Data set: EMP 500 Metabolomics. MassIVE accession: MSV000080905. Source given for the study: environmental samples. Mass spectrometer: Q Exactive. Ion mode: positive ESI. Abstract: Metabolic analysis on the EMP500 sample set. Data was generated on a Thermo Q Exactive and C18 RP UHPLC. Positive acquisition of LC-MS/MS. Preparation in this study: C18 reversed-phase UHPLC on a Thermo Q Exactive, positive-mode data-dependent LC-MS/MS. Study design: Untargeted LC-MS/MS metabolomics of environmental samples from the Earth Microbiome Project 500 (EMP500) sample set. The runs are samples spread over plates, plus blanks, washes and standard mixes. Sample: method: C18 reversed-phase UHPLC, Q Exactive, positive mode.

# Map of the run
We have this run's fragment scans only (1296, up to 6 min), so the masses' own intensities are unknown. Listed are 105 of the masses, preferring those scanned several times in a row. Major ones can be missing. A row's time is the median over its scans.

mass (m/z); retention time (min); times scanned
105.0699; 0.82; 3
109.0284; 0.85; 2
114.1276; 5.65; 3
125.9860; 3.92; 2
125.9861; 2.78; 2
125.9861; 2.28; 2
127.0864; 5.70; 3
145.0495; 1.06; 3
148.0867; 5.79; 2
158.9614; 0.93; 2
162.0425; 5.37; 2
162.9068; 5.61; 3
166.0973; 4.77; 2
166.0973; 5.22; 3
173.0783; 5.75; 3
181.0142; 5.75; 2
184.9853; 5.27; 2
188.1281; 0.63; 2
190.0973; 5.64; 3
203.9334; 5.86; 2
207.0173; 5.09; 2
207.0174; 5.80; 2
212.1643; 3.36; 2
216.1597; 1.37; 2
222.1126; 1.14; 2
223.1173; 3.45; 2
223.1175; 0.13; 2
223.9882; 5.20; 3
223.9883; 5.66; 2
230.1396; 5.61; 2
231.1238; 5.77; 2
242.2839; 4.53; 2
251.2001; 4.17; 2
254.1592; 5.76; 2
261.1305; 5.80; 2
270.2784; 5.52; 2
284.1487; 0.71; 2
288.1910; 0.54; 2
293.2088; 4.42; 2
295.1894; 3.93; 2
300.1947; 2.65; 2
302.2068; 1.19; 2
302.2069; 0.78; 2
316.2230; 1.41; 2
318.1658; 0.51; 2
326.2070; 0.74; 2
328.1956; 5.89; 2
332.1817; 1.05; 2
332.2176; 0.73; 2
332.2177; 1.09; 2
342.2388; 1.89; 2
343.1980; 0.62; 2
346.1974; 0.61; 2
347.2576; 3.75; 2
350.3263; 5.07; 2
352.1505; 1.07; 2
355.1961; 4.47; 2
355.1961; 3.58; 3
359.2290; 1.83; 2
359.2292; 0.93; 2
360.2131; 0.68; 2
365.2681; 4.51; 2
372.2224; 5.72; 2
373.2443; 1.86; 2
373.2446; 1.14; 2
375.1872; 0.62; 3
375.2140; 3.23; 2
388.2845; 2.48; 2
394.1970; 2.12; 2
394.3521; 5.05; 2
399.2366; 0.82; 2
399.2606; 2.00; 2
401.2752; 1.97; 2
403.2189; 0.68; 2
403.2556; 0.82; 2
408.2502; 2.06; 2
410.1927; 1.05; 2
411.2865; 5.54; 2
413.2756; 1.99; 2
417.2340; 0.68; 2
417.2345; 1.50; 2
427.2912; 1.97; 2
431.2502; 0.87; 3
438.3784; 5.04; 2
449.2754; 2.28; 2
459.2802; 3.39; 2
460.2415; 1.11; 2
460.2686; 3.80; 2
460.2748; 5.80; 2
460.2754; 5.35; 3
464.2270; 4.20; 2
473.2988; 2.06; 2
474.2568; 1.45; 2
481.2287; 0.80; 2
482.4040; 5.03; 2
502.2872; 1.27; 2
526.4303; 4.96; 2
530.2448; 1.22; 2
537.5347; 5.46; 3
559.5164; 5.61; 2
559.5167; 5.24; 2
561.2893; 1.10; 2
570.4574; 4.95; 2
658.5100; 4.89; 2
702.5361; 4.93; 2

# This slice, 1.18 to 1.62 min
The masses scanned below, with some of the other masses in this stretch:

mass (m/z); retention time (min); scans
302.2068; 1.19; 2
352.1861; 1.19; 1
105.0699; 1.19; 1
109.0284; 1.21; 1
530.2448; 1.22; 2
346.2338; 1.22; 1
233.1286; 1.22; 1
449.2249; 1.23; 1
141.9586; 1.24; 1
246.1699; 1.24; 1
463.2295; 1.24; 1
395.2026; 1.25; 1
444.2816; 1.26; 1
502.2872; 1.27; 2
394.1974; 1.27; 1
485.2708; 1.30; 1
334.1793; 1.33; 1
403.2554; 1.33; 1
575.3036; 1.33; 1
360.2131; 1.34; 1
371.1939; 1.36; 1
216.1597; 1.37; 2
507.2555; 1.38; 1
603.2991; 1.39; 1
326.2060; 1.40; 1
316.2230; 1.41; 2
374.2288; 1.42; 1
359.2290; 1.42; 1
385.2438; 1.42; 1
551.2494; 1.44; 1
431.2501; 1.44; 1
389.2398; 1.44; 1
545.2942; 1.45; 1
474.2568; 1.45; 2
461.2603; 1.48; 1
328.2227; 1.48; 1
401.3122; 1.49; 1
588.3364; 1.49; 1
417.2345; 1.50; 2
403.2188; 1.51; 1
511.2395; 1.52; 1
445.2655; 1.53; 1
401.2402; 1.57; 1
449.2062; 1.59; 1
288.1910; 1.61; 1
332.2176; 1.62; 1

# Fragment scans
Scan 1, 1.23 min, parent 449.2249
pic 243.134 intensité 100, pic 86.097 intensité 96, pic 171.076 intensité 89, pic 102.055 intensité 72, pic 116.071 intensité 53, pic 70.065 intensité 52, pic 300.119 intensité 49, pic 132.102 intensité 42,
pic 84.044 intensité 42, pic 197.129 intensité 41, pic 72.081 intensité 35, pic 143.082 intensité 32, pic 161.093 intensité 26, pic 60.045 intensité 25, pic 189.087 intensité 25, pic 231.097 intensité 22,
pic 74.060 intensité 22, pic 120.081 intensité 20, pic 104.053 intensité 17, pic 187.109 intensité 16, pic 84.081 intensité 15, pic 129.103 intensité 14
Likely formula C18H32N4O9 ([M+H]+, ion C18H33N4O9+). Confidence 0.96.
Annotated peaks: 60.045 C2H6NO+; 70.065 C4H8N+; 72.081 C4H10N+; 74.060 C3H8NO+; 84.044 C4H6NO+; 84.081 C5H10N+; 86.097 C5H12N+; 102.055 C4H8NO2+; 116.071 C5H10NO2+; 120.081 C8H10N+; 129.103 C6H13N2O+; 132.102 C6H14NO2+; 143.082 C6H11N2O2+; 161.093 C6H13N2O3+; 171.076 C7H11N2O3+; 189.087 C7H13N2O4+; 197.129 C10H17N2O2+; 231.097 C9H15N2O5+; 243.134 C11H19N2O4+; 300.119 C12H18N3O6+ (C6H15NO3 lost)
Chance of each structure for C18H32N4O9 [M+H]+: CC(C)CC(NC(=O)C(CCC(=O)O)NC(=O)C(NC(=O)C(N)CO)C(C)O)C(=O)O (in silico) 12%; CCC(C)C(NC(=O)C(CCC(=O)O)NC(=O)C(NC(=O)C(N)CO)C(C)O)C(=O)O (in silico) 3%; not listed 85%

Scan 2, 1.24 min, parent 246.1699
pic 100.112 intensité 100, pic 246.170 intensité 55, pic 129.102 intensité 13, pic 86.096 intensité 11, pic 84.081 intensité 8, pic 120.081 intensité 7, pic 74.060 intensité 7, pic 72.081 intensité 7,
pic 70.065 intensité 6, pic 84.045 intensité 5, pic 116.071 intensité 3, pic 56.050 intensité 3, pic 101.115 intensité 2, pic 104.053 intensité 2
Ion formula probably C12H24NO4+. Confidence 0.90.
Annotated peaks: 70.065 C4H8N+ (C8H16O4 lost); 72.081 C4H10N+ (C8H14O4 lost); 74.060 C3H8NO+ (C9H16O3 lost); 84.045 C4H6NO+ (C8H18O3 lost); 84.081 C5H10N+ (C7H14O4 lost); 86.096 C5H12N+ (C7H12O4 lost); 100.112 C6H14N+ (C6H10O4 lost); 120.081 C8H10N+; 246.170 C12H24NO4+ precursor

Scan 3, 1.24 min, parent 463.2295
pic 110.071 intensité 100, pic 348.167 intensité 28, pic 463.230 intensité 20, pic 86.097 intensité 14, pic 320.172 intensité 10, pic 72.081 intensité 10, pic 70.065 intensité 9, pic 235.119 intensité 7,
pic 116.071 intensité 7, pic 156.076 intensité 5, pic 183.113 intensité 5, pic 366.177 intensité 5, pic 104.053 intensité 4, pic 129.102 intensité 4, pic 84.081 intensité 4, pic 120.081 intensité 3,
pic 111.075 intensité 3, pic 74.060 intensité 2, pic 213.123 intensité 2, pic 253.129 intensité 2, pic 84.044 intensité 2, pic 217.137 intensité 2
Level 4: C21H30N6O6 | [M+H]+.
Annotated peaks: 70.065 C4H8N+; 72.081 C4H10N+; 86.097 C5H12N+; 110.071 C5H8N3+; 116.071 C5H10NO2+; 156.076 C6H10N3O2+; 183.113 C9H15N2O2+; 235.119 C11H15N4O2+; 320.172 C15H22N5O3+ (C6H9NO3 lost); 348.167 C16H22N5O4+ (C5H9NO2 lost); 366.177 C16H24N5O5+ (C5H7NO lost); 463.230 C21H31N6O6+ precursor

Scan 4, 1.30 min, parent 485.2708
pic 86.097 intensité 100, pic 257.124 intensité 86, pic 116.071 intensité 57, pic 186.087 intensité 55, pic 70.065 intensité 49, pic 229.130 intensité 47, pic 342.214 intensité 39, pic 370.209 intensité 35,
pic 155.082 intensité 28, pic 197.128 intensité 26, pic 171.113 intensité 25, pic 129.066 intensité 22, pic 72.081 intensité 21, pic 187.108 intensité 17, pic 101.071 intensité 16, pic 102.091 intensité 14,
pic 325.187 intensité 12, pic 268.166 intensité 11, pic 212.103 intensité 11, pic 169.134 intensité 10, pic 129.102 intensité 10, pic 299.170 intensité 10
Likely formula C21H36N6O7 ([M+H]+, ion C21H37N6O7+). Confidence 0.95. Class: Polypeptides.
Annotated peaks: 70.065 C4H8N+; 72.081 C4H10N+; 86.097 C5H12N+; 101.071 C4H9N2O+; 102.091 C5H12NO+; 116.071 C5H10NO2+; 129.066 C5H9N2O2+; 129.102 C6H13N2O+; 155.082 C7H11N2O2+; 169.134 C9H17N2O+; 171.113 C8H15N2O2+; 186.087 C7H12N3O3+; 187.108 C8H15N2O3+; 197.128 C10H17N2O2+; 212.103 C9H14N3O3+; 229.130 C9H17N4O3+; 257.124 C10H17N4O4+; 268.166 C13H22N3O3+; 299.170 C13H23N4O4+ (C8H14N2O3 lost); 325.187 C15H25N4O4+ (C6H12N2O3 lost); 342.214 C15H28N5O4+ (C6H9NO3 lost); 370.209 C16H28N5O5+ (C5H9NO2 lost)

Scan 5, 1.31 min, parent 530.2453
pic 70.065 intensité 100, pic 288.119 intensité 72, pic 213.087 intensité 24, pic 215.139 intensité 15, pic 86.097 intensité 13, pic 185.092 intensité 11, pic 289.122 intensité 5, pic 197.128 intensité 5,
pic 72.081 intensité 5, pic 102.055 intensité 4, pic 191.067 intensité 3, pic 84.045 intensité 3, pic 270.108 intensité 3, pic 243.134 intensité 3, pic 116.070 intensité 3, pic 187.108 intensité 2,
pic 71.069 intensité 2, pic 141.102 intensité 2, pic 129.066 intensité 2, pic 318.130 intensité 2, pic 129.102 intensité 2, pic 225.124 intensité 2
Composition C22H36N5O10+; not identified further. Confidence 0.99. Class: Polypeptides.
Annotated peaks: 70.065 C4H8N+; 72.081 C4H10N+; 86.097 C5H12N+; 185.092 C8H13N2O3+; 197.128 C10H17N2O2+; 213.087 C9H13N2O4+; 215.139 C10H19N2O3+; 288.119 C11H18N3O6+

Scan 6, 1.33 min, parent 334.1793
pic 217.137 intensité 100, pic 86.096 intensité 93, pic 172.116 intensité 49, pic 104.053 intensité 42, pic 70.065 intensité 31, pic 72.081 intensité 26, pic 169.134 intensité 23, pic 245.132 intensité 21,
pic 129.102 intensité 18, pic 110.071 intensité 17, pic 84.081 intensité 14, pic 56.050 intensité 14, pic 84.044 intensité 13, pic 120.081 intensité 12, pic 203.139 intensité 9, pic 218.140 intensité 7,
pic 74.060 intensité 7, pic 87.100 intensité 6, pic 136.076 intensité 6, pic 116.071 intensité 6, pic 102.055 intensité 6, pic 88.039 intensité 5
Tentatively Met-Leu-Ala, CSCCC(N)C(=O)NC(CC(C)C)C(=O)NC(C)C(=O)O or a related isomer (C14H27N3O4S, [M+H]+). Confidence 0.51.
Annotated peaks: 56.050 C3H6N+; 70.065 C4H8N+; 72.081 C4H10N+; 74.060 C3H8NO+; 84.044 C4H6NO+; 84.081 C5H10N+; 86.096 C5H12N+; 88.039 C3H6NO2+; 102.055 C4H8NO2+; 104.053 C4H10NS+; 110.071 C5H8N3+; 116.071 C5H10NO2+; 120.081 C8H10N+; 129.102 C6H13N2O+; 136.076 C8H10NO+; 169.134 C9H17N2O+ (C5H11NO3S lost); 172.116 C9H18NS+ (C5H10N2O4 lost); 203.139 C9H19N2O3+ (C5H9NOS lost); 217.137 C10H21N2OS+ (C4H7NO3 lost); 245.132 C11H21N2O2S+ (C3H7NO2 lost)
Chance of each structure for C14H27N3O4S [M+H]+: Met-Leu-Ala, CSCCC(N)C(=O)NC(CC(C)C)C(=O)NC(C)C(=O)O 13%; Met-Ile-Ala, CCC(C)C(NC(=O)C(N)CCSC)C(=O)NC(C)C(=O)O 9%; not listed 78%

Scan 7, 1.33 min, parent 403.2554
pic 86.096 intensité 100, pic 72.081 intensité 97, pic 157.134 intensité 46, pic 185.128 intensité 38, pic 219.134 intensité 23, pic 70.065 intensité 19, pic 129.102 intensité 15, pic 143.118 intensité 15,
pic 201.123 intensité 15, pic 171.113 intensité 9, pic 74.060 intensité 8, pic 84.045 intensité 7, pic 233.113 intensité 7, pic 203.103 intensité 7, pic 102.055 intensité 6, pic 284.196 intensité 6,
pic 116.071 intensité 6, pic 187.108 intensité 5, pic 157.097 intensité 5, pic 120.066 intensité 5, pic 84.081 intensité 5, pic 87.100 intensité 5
Likely formula C18H34N4O6 ([M+H]+, ion C18H35N4O6+). Confidence 0.97. Class: Polypeptides.
Annotated peaks: 70.065 C4H8N+; 72.081 C4H10N+; 74.060 C3H8NO+; 84.045 C4H6NO+; 84.081 C5H10N+; 86.096 C5H12N+; 102.055 C4H8NO2+; 116.071 C5H10NO2+; 120.066 C4H10NO3+; 129.102 C6H13N2O+; 143.118 C7H15N2O+; 157.097 C7H13N2O2+; 157.134 C8H17N2O+; 171.113 C8H15N2O2+; 185.128 C9H17N2O2+; 187.108 C8H15N2O3+; 201.123 C9H17N2O3+; 203.103 C8H15N2O4+; 219.134 C9H19N2O4+ (C9H16N2O2 lost); 233.113 C9H17N2O5+ (C9H18N2O lost); 284.196 C14H26N3O3+ (C4H9NO3 lost)

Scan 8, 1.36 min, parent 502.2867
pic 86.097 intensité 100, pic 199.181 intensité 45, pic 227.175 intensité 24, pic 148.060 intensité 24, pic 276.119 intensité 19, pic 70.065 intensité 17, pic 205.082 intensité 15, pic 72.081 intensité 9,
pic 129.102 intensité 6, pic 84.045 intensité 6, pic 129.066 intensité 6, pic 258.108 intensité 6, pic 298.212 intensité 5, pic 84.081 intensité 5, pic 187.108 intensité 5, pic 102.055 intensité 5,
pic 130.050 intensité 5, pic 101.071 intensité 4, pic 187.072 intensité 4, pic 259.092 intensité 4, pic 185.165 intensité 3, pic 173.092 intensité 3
Likely formula C22H39N5O8 ([M+H]+, ion C22H40N5O8+). Confidence 0.97. Class: Polypeptides.
Annotated peaks: 70.065 C4H8N+; 72.081 C4H10N+; 84.045 C4H6NO+; 84.081 C5H10N+; 86.097 C5H12N+; 102.055 C4H8NO2+; 129.066 C5H9N2O2+; 129.102 C6H13N2O+; 130.050 C5H8NO3+; 148.060 C5H10NO4+; 187.108 C8H15N2O3+; 199.181 C11H23N2O+; 205.082 C7H13N2O5+; 227.175 C12H23N2O2+; 258.108 C10H16N3O5+; 276.119 C10H18N3O6+; 298.212 C15H28N3O3+

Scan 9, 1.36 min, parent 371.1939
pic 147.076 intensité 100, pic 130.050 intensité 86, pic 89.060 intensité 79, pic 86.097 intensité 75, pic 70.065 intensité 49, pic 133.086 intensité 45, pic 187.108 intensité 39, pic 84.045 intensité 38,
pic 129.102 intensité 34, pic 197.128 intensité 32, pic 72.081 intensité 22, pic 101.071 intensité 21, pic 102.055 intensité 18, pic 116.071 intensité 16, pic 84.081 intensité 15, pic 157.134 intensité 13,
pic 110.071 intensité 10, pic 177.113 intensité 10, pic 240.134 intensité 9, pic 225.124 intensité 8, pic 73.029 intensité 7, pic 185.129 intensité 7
Likely formula C16H26N4O6 ([M+H]+, ion C16H27N4O6+). Confidence 0.81.
Annotated peaks: 70.065 C4H8N+; 72.081 C4H10N+; 73.029 C3H5O2+; 84.045 C4H6NO+; 84.081 C5H10N+; 86.097 C5H12N+; 89.060 C4H9O2+; 101.071 C4H9N2O+; 102.055 C4H8NO2+; 110.071 C5H8N3+; 116.071 C5H10NO2+; 129.102 C6H13N2O+; 130.050 C5H8NO3+; 133.086 C6H13O3+; 147.076 C5H11N2O3+; 157.134 C8H17N2O+; 185.129 C9H17N2O2+ (C7H10N2O4 lost); 187.108 C8H15N2O3+ (C8H12N2O3 lost); 197.128 C10H17N2O2+ (C6H10N2O4 lost); 225.124 C11H17N2O3+ (C5H10N2O3 lost); 240.134 C11H18N3O3+ (C5H9NO3 lost)
Chance of each structure for C16H26N4O6 [M+H]+: CC(C)CC(NC(=O)C1CCC(=O)N1)C(=O)NC(CCC(N)=O)C(=O)O (in silico) 6%; CCC(C)C(NC(=O)C1CCC(=O)N1)C(=O)NC(CCC(N)=O)C(=O)O (in silico) 5%; not listed 89%

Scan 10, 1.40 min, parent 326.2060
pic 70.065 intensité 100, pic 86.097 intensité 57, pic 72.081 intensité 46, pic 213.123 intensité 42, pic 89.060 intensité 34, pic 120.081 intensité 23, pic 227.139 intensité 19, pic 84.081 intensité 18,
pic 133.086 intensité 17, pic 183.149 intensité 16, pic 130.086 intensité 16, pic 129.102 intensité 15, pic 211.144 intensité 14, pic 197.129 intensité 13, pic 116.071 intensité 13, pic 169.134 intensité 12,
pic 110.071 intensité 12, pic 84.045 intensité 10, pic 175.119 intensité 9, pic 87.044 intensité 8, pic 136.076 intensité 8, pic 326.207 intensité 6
Likely formula C16H27N3O4 ([M+H]+, ion C16H28N3O4+). Confidence 0.91. Class: Polypeptides.
Annotated peaks: 70.065 C4H8N+; 72.081 C4H10N+; 84.045 C4H6NO+; 84.081 C5H10N+; 86.097 C5H12N+; 87.044 C4H7O2+; 110.071 C5H8N3+; 116.071 C5H10NO2+; 120.081 C8H10N+; 129.102 C6H13N2O+ (C10H15NO3 lost); 130.086 C6H12NO2+ (C10H16N2O2 lost); 136.076 C8H10NO+ (C8H18N2O3 lost); 169.134 C9H17N2O+ (C7H11NO3 lost); 183.149 C10H19N2O+ (C6H9NO3 lost); 197.129 C10H17N2O2+ (C6H11NO2 lost); 211.144 C11H19N2O2+ (C5H9NO2 lost); 213.123 C10H17N2O3+ (C6H11NO lost); 227.139 C11H19N2O3+ (C5H9NO lost); 326.207 C16H28N3O4+ precursor
Chance of each structure for C16H27N3O4 [M+H]+: Ile-Pro-Pro, CCC(C)C(N)C(=O)N1CCCC1C(=O)N1CCCC1C(=O)O 56%; Leu-Pro-Pro, CC(C)CC(N)C(=O)N1CCCC1C(=O)N1CCCC1C(=O)O 13%; not listed 31%

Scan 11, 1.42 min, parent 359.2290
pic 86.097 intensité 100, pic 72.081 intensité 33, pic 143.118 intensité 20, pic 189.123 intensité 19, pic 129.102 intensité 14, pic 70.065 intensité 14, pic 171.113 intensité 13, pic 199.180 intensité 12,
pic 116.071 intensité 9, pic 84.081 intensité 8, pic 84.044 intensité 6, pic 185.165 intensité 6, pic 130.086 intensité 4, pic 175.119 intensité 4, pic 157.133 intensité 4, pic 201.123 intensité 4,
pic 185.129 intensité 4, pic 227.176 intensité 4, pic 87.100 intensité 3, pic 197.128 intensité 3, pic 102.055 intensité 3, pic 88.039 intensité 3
Likely formula C16H30N4O5 ([M+H]+, ion C16H31N4O5+). Confidence 0.94. Class: Polypeptides.
Annotated peaks: 70.065 C4H8N+; 72.081 C4H10N+; 84.044 C4H6NO+; 84.081 C5H10N+; 86.097 C5H12N+; 116.071 C5H10NO2+; 129.102 C6H13N2O+; 130.086 C6H12NO2+; 143.118 C7H15N2O+; 157.133 C8H17N2O+; 171.113 C8H15N2O2+ (C8H16N2O3 lost); 175.119 C6H15N4O2+ (C10H16O3 lost); 185.165 C10H21N2O+ (C6H10N2O4 lost); 189.123 C8H17N2O3+ (C8H14N2O2 lost); 199.180 C11H23N2O+ (C5H8N2O4 lost)

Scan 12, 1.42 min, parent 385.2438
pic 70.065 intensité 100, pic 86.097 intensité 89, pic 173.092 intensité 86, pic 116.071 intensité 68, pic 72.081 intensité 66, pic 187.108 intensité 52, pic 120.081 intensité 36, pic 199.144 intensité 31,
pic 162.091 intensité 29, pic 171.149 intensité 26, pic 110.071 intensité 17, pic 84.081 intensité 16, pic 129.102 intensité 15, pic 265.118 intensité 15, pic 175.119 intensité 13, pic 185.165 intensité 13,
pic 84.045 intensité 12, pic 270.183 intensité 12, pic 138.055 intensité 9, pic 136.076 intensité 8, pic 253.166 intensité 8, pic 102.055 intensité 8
Likely formula C18H32N4O5 ([M+H]+, ion C18H33N4O5+). Confidence 0.96. Class: Polypeptides.
Annotated peaks: 70.065 C4H8N+; 72.081 C4H10N+; 84.045 C4H6NO+; 84.081 C5H10N+; 86.097 C5H12N+; 102.055 C4H8NO2+; 110.071 C5H8N3+; 116.071 C5H10NO2+; 120.081 C8H10N+; 129.102 C6H13N2O+; 136.076 C8H10NO+; 138.055 C7H8NO2+; 162.091 C10H12NO+; 171.149 C9H19N2O+; 173.092 C7H13N2O3+; 175.119 C6H15N4O2+; 185.165 C10H21N2O+; 187.108 C8H15N2O3+ (C10H18N2O2 lost); 199.144 C10H19N2O2+ (C8H14N2O3 lost); 253.166 C12H21N4O2+ (C6H12O3 lost)

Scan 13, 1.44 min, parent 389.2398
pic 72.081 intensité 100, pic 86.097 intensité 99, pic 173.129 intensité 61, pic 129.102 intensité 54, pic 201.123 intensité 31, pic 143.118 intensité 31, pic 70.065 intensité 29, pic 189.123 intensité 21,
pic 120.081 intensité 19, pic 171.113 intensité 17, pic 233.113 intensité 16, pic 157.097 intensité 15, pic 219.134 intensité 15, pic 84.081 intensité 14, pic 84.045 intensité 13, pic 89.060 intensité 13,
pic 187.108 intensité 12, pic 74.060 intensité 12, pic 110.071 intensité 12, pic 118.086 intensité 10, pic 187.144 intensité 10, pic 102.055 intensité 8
Likely formula C17H32N4O6 ([M+H]+, ion C17H33N4O6+). Confidence 0.92. Class: Polypeptides.
Annotated peaks: 70.065 C4H8N+; 72.081 C4H10N+; 74.060 C3H8NO+; 84.045 C4H6NO+; 84.081 C5H10N+; 86.097 C5H12N+; 89.060 C4H9O2+; 102.055 C4H8NO2+; 110.071 C5H8N3+; 118.086 C5H12NO2+; 120.081 C8H10N+; 129.102 C6H13N2O+; 143.118 C7H15N2O+; 157.097 C7H13N2O2+; 171.113 C8H15N2O2+; 173.129 C8H17N2O2+; 187.108 C8H15N2O3+; 187.144 C9H19N2O2+; 189.123 C8H17N2O3+; 201.123 C9H17N2O3+ (C8H16N2O3 lost); 219.134 C9H19N2O4+ (C8H14N2O2 lost); 233.113 C9H17N2O5+ (C8H16N2O lost)

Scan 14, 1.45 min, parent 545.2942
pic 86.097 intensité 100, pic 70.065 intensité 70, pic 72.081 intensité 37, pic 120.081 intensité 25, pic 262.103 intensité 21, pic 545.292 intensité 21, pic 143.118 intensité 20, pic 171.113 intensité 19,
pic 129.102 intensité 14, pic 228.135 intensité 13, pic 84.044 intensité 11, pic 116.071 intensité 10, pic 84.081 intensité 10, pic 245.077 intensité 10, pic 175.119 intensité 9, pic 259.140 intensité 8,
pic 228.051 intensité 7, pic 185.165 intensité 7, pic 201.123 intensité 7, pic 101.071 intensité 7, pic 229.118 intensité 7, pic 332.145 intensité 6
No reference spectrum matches. No confident formula. Small ions: 171.113 C8H15N2O2+, 143.118 C7H15N2O+, 129.102 C6H13N2O+, 120.081 C8H10N+, 116.071 C5H10NO2+, 101.071 C4H9N2O+, 86.097 C5H12N+, 84.081 C5H10N+, 84.044 C4H6NO+, 72.081 C4H10N+, 70.065 C4H8N+. Possible markers: 120.081 (phenylalanine immonium), 86.097 (leucine or isoleucine immonium), 70.065 (proline immonium).

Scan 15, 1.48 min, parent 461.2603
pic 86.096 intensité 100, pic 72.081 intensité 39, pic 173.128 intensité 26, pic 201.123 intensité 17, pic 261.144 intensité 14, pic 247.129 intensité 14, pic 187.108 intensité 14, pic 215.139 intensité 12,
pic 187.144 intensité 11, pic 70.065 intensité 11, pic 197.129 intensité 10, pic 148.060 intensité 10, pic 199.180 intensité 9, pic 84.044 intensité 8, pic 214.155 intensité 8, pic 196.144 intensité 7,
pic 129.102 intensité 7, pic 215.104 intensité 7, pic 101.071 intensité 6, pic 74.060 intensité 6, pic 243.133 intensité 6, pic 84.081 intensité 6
Likely formula C20H36N4O8 ([M+H]+, ion C20H37N4O8+). Confidence 0.92.
Annotated peaks: 70.065 C4H8N+; 72.081 C4H10N+; 74.060 C3H8NO+; 84.044 C4H6NO+; 84.081 C5H10N+; 86.096 C5H12N+; 101.071 C4H9N2O+; 129.102 C6H13N2O+; 148.060 C5H10NO4+; 173.128 C8H17N2O2+; 187.108 C8H15N2O3+; 187.144 C9H19N2O2+; 196.144 C10H18N3O+; 197.129 C10H17N2O2+; 199.180 C11H23N2O+; 201.123 C9H17N2O3+; 214.155 C10H20N3O2+; 215.139 C10H19N2O3+; 243.133 C11H19N2O4+; 247.129 C10H19N2O5+; 261.144 C11H21N2O5+

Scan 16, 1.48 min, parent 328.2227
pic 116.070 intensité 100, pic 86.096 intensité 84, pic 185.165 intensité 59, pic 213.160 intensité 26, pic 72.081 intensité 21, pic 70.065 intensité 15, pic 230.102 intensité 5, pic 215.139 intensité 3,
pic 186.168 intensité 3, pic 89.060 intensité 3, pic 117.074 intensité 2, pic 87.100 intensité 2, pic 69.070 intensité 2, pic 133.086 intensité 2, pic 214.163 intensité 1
Likely formula C16H29N3O4 ([M+H]+, ion C16H30N3O4+). Confidence 0.99. Class: Carboxylic acids and derivatives.
Annotated peaks: 70.065 C4H8N+; 72.081 C4H10N+; 86.096 C5H12N+; 116.070 C5H10NO2+; 185.165 C10H21N2O+ (C6H9NO3 lost); 213.160 C11H21N2O2+ (C5H9NO2 lost)
Chance of each structure for C16H29N3O4 [M+H]+: Ile-Val-Pro, CCC(C)C(N)C(=O)NC(C(=O)N1CCCC1C(=O)O)C(C)C 10%; Val-Ile-Pro, CCC(C)C(NC(=O)C(N)C(C)C)C(=O)N1CCCC1C(=O)O 8%; Leu-Val-Pro, CC(C)CC(N)C(=O)NC(C(=O)N1CCCC1C(=O)O)C(C)C 6%; Val-Leu-Pro, CC(C)CC(NC(=O)C(N)C(C)C)C(=O)N1CCCC1C(=O)O 4%; not listed 72%

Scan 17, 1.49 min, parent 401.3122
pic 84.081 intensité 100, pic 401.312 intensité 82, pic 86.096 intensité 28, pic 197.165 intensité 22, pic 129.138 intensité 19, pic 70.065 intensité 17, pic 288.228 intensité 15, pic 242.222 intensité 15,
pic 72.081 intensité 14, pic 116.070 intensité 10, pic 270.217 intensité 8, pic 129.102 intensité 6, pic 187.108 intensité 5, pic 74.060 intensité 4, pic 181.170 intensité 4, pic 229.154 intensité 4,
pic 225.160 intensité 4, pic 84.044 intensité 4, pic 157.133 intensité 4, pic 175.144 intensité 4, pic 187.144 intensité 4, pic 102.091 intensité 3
Likely formula C20H40N4O4 ([M+H]+, ion C20H41N4O4+). Confidence 0.99.
Annotated peaks: 70.065 C4H8N+; 72.081 C4H10N+; 74.060 C3H8NO+; 84.044 C4H6NO+; 84.081 C5H10N+; 86.096 C5H12N+; 116.070 C5H10NO2+; 129.102 C6H13N2O+; 129.138 C7H17N2+; 157.133 C8H17N2O+; 181.170 C11H21N2+; 187.108 C8H15N2O3+; 197.165 C11H21N2O+; 225.160 C12H21N2O2+ (C8H20N2O2 lost); 229.154 C11H21N2O3+ (C9H20N2O lost); 242.222 C13H28N3O+ (C7H13NO3 lost); 270.217 C14H28N3O2+ (C6H13NO2 lost); 288.228 C14H30N3O3+ (C6H11NO lost); 401.312 C20H41N4O4+ precursor

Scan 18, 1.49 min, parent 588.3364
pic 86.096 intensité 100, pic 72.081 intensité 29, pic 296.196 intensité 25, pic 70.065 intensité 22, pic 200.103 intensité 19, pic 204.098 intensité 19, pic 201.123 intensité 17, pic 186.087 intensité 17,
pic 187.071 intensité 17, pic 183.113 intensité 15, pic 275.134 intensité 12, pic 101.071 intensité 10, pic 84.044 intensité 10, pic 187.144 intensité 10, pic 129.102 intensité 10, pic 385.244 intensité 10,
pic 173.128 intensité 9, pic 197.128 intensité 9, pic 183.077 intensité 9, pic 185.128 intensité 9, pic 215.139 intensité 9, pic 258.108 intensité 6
Ion formula probably C25H46N7O9+. Confidence 0.59.
Annotated peaks: 70.065 C4H8N+; 72.081 C4H10N+; 84.044 C4H6NO+; 86.096 C5H12N+; 101.071 C4H9N2O+; 129.102 C6H13N2O+; 173.128 C8H17N2O2+; 183.077 C8H11N2O3+; 183.113 C9H15N2O2+; 185.128 C9H17N2O2+; 186.087 C7H12N3O3+; 187.071 C7H11N2O4+; 187.144 C9H19N2O2+; 197.128 C10H17N2O2+; 200.103 C8H14N3O3+; 201.123 C9H17N2O3+; 204.098 C7H14N3O4+; 215.139 C10H19N2O3+; 258.108 C10H16N3O5+; 275.134 C10H19N4O5+; 296.196 C15H26N3O3+

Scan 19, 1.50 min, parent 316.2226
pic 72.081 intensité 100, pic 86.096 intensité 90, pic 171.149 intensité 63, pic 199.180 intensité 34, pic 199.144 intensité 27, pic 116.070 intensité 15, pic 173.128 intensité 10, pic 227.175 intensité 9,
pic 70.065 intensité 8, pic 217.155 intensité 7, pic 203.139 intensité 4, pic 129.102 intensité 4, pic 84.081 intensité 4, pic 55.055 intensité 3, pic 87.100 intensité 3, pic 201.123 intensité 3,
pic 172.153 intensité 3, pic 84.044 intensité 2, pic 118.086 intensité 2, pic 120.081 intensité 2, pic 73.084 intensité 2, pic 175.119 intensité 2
Likely formula C15H29N3O4 ([M+H]+, ion C15H30N3O4+). Confidence 0.98.
Annotated peaks: 70.065 C4H8N+; 72.081 C4H10N+; 86.096 C5H12N+; 116.070 C5H10NO2+; 129.102 C6H13N2O+ (C9H17NO3 lost); 171.149 C9H19N2O+ (C6H11NO3 lost); 173.128 C8H17N2O2+ (C7H13NO2 lost); 199.144 C10H19N2O2+ (C5H11NO2 lost); 199.180 C11H23N2O+ (C4H7NO3 lost); 203.139 C9H19N2O3+ (C6H11NO lost); 217.155 C10H21N2O3+ (C5H9NO lost); 227.175 C12H23N2O2+ (C3H7NO2 lost)

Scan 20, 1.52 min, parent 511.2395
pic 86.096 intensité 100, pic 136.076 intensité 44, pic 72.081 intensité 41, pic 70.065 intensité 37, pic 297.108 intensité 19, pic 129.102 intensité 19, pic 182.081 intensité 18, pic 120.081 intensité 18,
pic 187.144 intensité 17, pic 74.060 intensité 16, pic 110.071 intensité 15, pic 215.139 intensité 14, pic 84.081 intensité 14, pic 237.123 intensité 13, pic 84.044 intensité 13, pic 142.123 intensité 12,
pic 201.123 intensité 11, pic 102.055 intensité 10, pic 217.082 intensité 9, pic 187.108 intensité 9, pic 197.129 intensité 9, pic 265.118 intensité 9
Likely formula C23H34N4O9 ([M+H]+, ion C23H35N4O9+). Confidence 0.91. Class: Polypeptides.
Annotated peaks: 70.065 C4H8N+; 72.081 C4H10N+; 74.060 C3H8NO+; 84.044 C4H6NO+; 84.081 C5H10N+; 86.096 C5H12N+; 102.055 C4H8NO2+; 110.071 C5H8N3+; 120.081 C8H10N+; 129.102 C6H13N2O+; 136.076 C8H10NO+; 142.123 C8H16NO+; 182.081 C9H12NO3+; 187.108 C8H15N2O3+; 187.144 C9H19N2O2+; 197.129 C10H17N2O2+; 201.123 C9H17N2O3+; 215.139 C10H19N2O3+; 217.082 C8H13N2O5+; 237.123 C12H17N2O3+; 265.118 C13H17N2O4+; 297.108 C13H17N2O6+
Chance of each structure for C23H34N4O9 [M+H]+: CC(C)CC(N)C(=O)NC(C(=O)NC(CC(=O)O)C(=O)NC(Cc1ccc(O)cc1)C(=O)O)C(C)O (in silico) 15%; CCC(C)C(N)C(=O)NC(C(=O)NC(CC(=O)O)C(=O)NC(Cc1ccc(O)cc1)C(=O)O)C(C)O (in silico) 3%; not listed 82%

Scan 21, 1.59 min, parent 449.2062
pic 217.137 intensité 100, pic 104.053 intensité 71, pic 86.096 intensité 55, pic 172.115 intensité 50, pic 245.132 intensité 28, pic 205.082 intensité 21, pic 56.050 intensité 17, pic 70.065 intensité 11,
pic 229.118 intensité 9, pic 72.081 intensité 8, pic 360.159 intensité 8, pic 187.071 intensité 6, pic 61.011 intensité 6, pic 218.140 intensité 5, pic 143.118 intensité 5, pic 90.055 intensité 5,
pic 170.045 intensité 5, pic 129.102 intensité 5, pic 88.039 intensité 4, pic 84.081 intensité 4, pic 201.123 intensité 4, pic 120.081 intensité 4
Likely formula C18H32N4O7S ([M+H]+, ion C18H33N4O7S+). Confidence 0.99. Class: Polypeptides.
Annotated peaks: 56.050 C3H6N+; 61.011 C2H5S+; 70.065 C4H8N+; 72.081 C4H10N+; 84.081 C5H10N+; 86.096 C5H12N+; 88.039 C3H6NO2+; 90.055 C3H8NO2+; 104.053 C4H10NS+; 120.081 C8H10N+; 129.102 C6H13N2O+; 143.118 C7H15N2O+; 170.045 C7H8NO4+; 172.115 C9H18NS+; 187.071 C7H11N2O4+; 201.123 C9H17N2O3+; 205.082 C7H13N2O5+; 217.137 C10H21N2OS+; 229.118 C10H17N2O4+; 245.132 C11H21N2O2S+; 360.159 C15H26N3O5S+ (C3H7NO2 lost)
Chance of each structure for C18H32N4O7S [M+H]+: CSCCC(N)C(=O)NC(CC(C)C)C(=O)NC(CC(=O)O)C(=O)NC(C)C(=O)O (in silico) 11%; not listed 89%

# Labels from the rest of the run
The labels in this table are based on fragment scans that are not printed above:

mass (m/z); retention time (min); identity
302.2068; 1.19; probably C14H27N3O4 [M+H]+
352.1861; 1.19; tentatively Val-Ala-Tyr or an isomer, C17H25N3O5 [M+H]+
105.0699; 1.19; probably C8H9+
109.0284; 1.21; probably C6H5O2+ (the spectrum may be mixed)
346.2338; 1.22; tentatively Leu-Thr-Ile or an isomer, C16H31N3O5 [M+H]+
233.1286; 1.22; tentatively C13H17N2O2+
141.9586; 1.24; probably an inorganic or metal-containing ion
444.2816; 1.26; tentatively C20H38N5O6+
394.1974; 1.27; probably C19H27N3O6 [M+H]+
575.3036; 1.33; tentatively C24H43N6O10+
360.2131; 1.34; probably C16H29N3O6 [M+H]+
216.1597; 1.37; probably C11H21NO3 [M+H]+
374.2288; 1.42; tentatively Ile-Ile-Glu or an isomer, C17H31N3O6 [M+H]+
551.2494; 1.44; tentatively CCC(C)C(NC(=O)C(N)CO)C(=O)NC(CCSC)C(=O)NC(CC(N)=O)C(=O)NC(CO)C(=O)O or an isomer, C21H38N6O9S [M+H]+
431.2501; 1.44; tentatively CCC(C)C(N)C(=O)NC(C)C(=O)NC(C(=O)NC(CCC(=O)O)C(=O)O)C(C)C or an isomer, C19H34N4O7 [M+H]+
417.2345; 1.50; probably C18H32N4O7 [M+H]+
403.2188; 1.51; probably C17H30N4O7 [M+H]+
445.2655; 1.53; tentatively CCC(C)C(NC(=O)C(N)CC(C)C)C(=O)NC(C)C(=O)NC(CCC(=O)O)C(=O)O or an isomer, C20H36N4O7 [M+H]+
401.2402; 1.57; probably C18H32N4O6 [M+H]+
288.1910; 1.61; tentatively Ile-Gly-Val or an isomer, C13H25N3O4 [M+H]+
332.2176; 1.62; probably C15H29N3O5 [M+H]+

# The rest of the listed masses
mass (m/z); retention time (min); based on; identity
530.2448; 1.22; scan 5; C22H36N5O10+
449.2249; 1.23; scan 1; probably C18H32N4O9 [M+H]+
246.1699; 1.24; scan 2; tentatively C12H24NO4+
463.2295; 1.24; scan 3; probably C21H30N6O6 [M+H]+
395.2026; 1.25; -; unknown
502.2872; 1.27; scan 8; probably C22H39N5O8 [M+H]+
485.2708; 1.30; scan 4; probably C21H36N6O7 [M+H]+
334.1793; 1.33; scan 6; tentatively Met-Leu-Ala or an isomer, C14H27N3O4S [M+H]+
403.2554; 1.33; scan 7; probably C18H34N4O6 [M+H]+
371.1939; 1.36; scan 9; probably C16H26N4O6 [M+H]+
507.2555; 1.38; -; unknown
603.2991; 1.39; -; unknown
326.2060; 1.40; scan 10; probably C16H27N3O4 [M+H]+
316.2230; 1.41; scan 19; probably C15H29N3O4 [M+H]+
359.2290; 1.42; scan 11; probably C16H30N4O5 [M+H]+
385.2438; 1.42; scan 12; probably C18H32N4O5 [M+H]+
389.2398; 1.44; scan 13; probably C17H32N4O6 [M+H]+
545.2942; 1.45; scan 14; unknown
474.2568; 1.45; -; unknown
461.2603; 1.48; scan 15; probably C20H36N4O8 [M+H]+
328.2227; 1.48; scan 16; probably C16H29N3O4 [M+H]+
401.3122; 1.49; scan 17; probably C20H40N4O4 [M+H]+
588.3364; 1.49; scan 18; tentatively C25H46N7O9+
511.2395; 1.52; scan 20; probably C23H34N4O9 [M+H]+
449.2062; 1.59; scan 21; probably C18H32N4O7S [M+H]+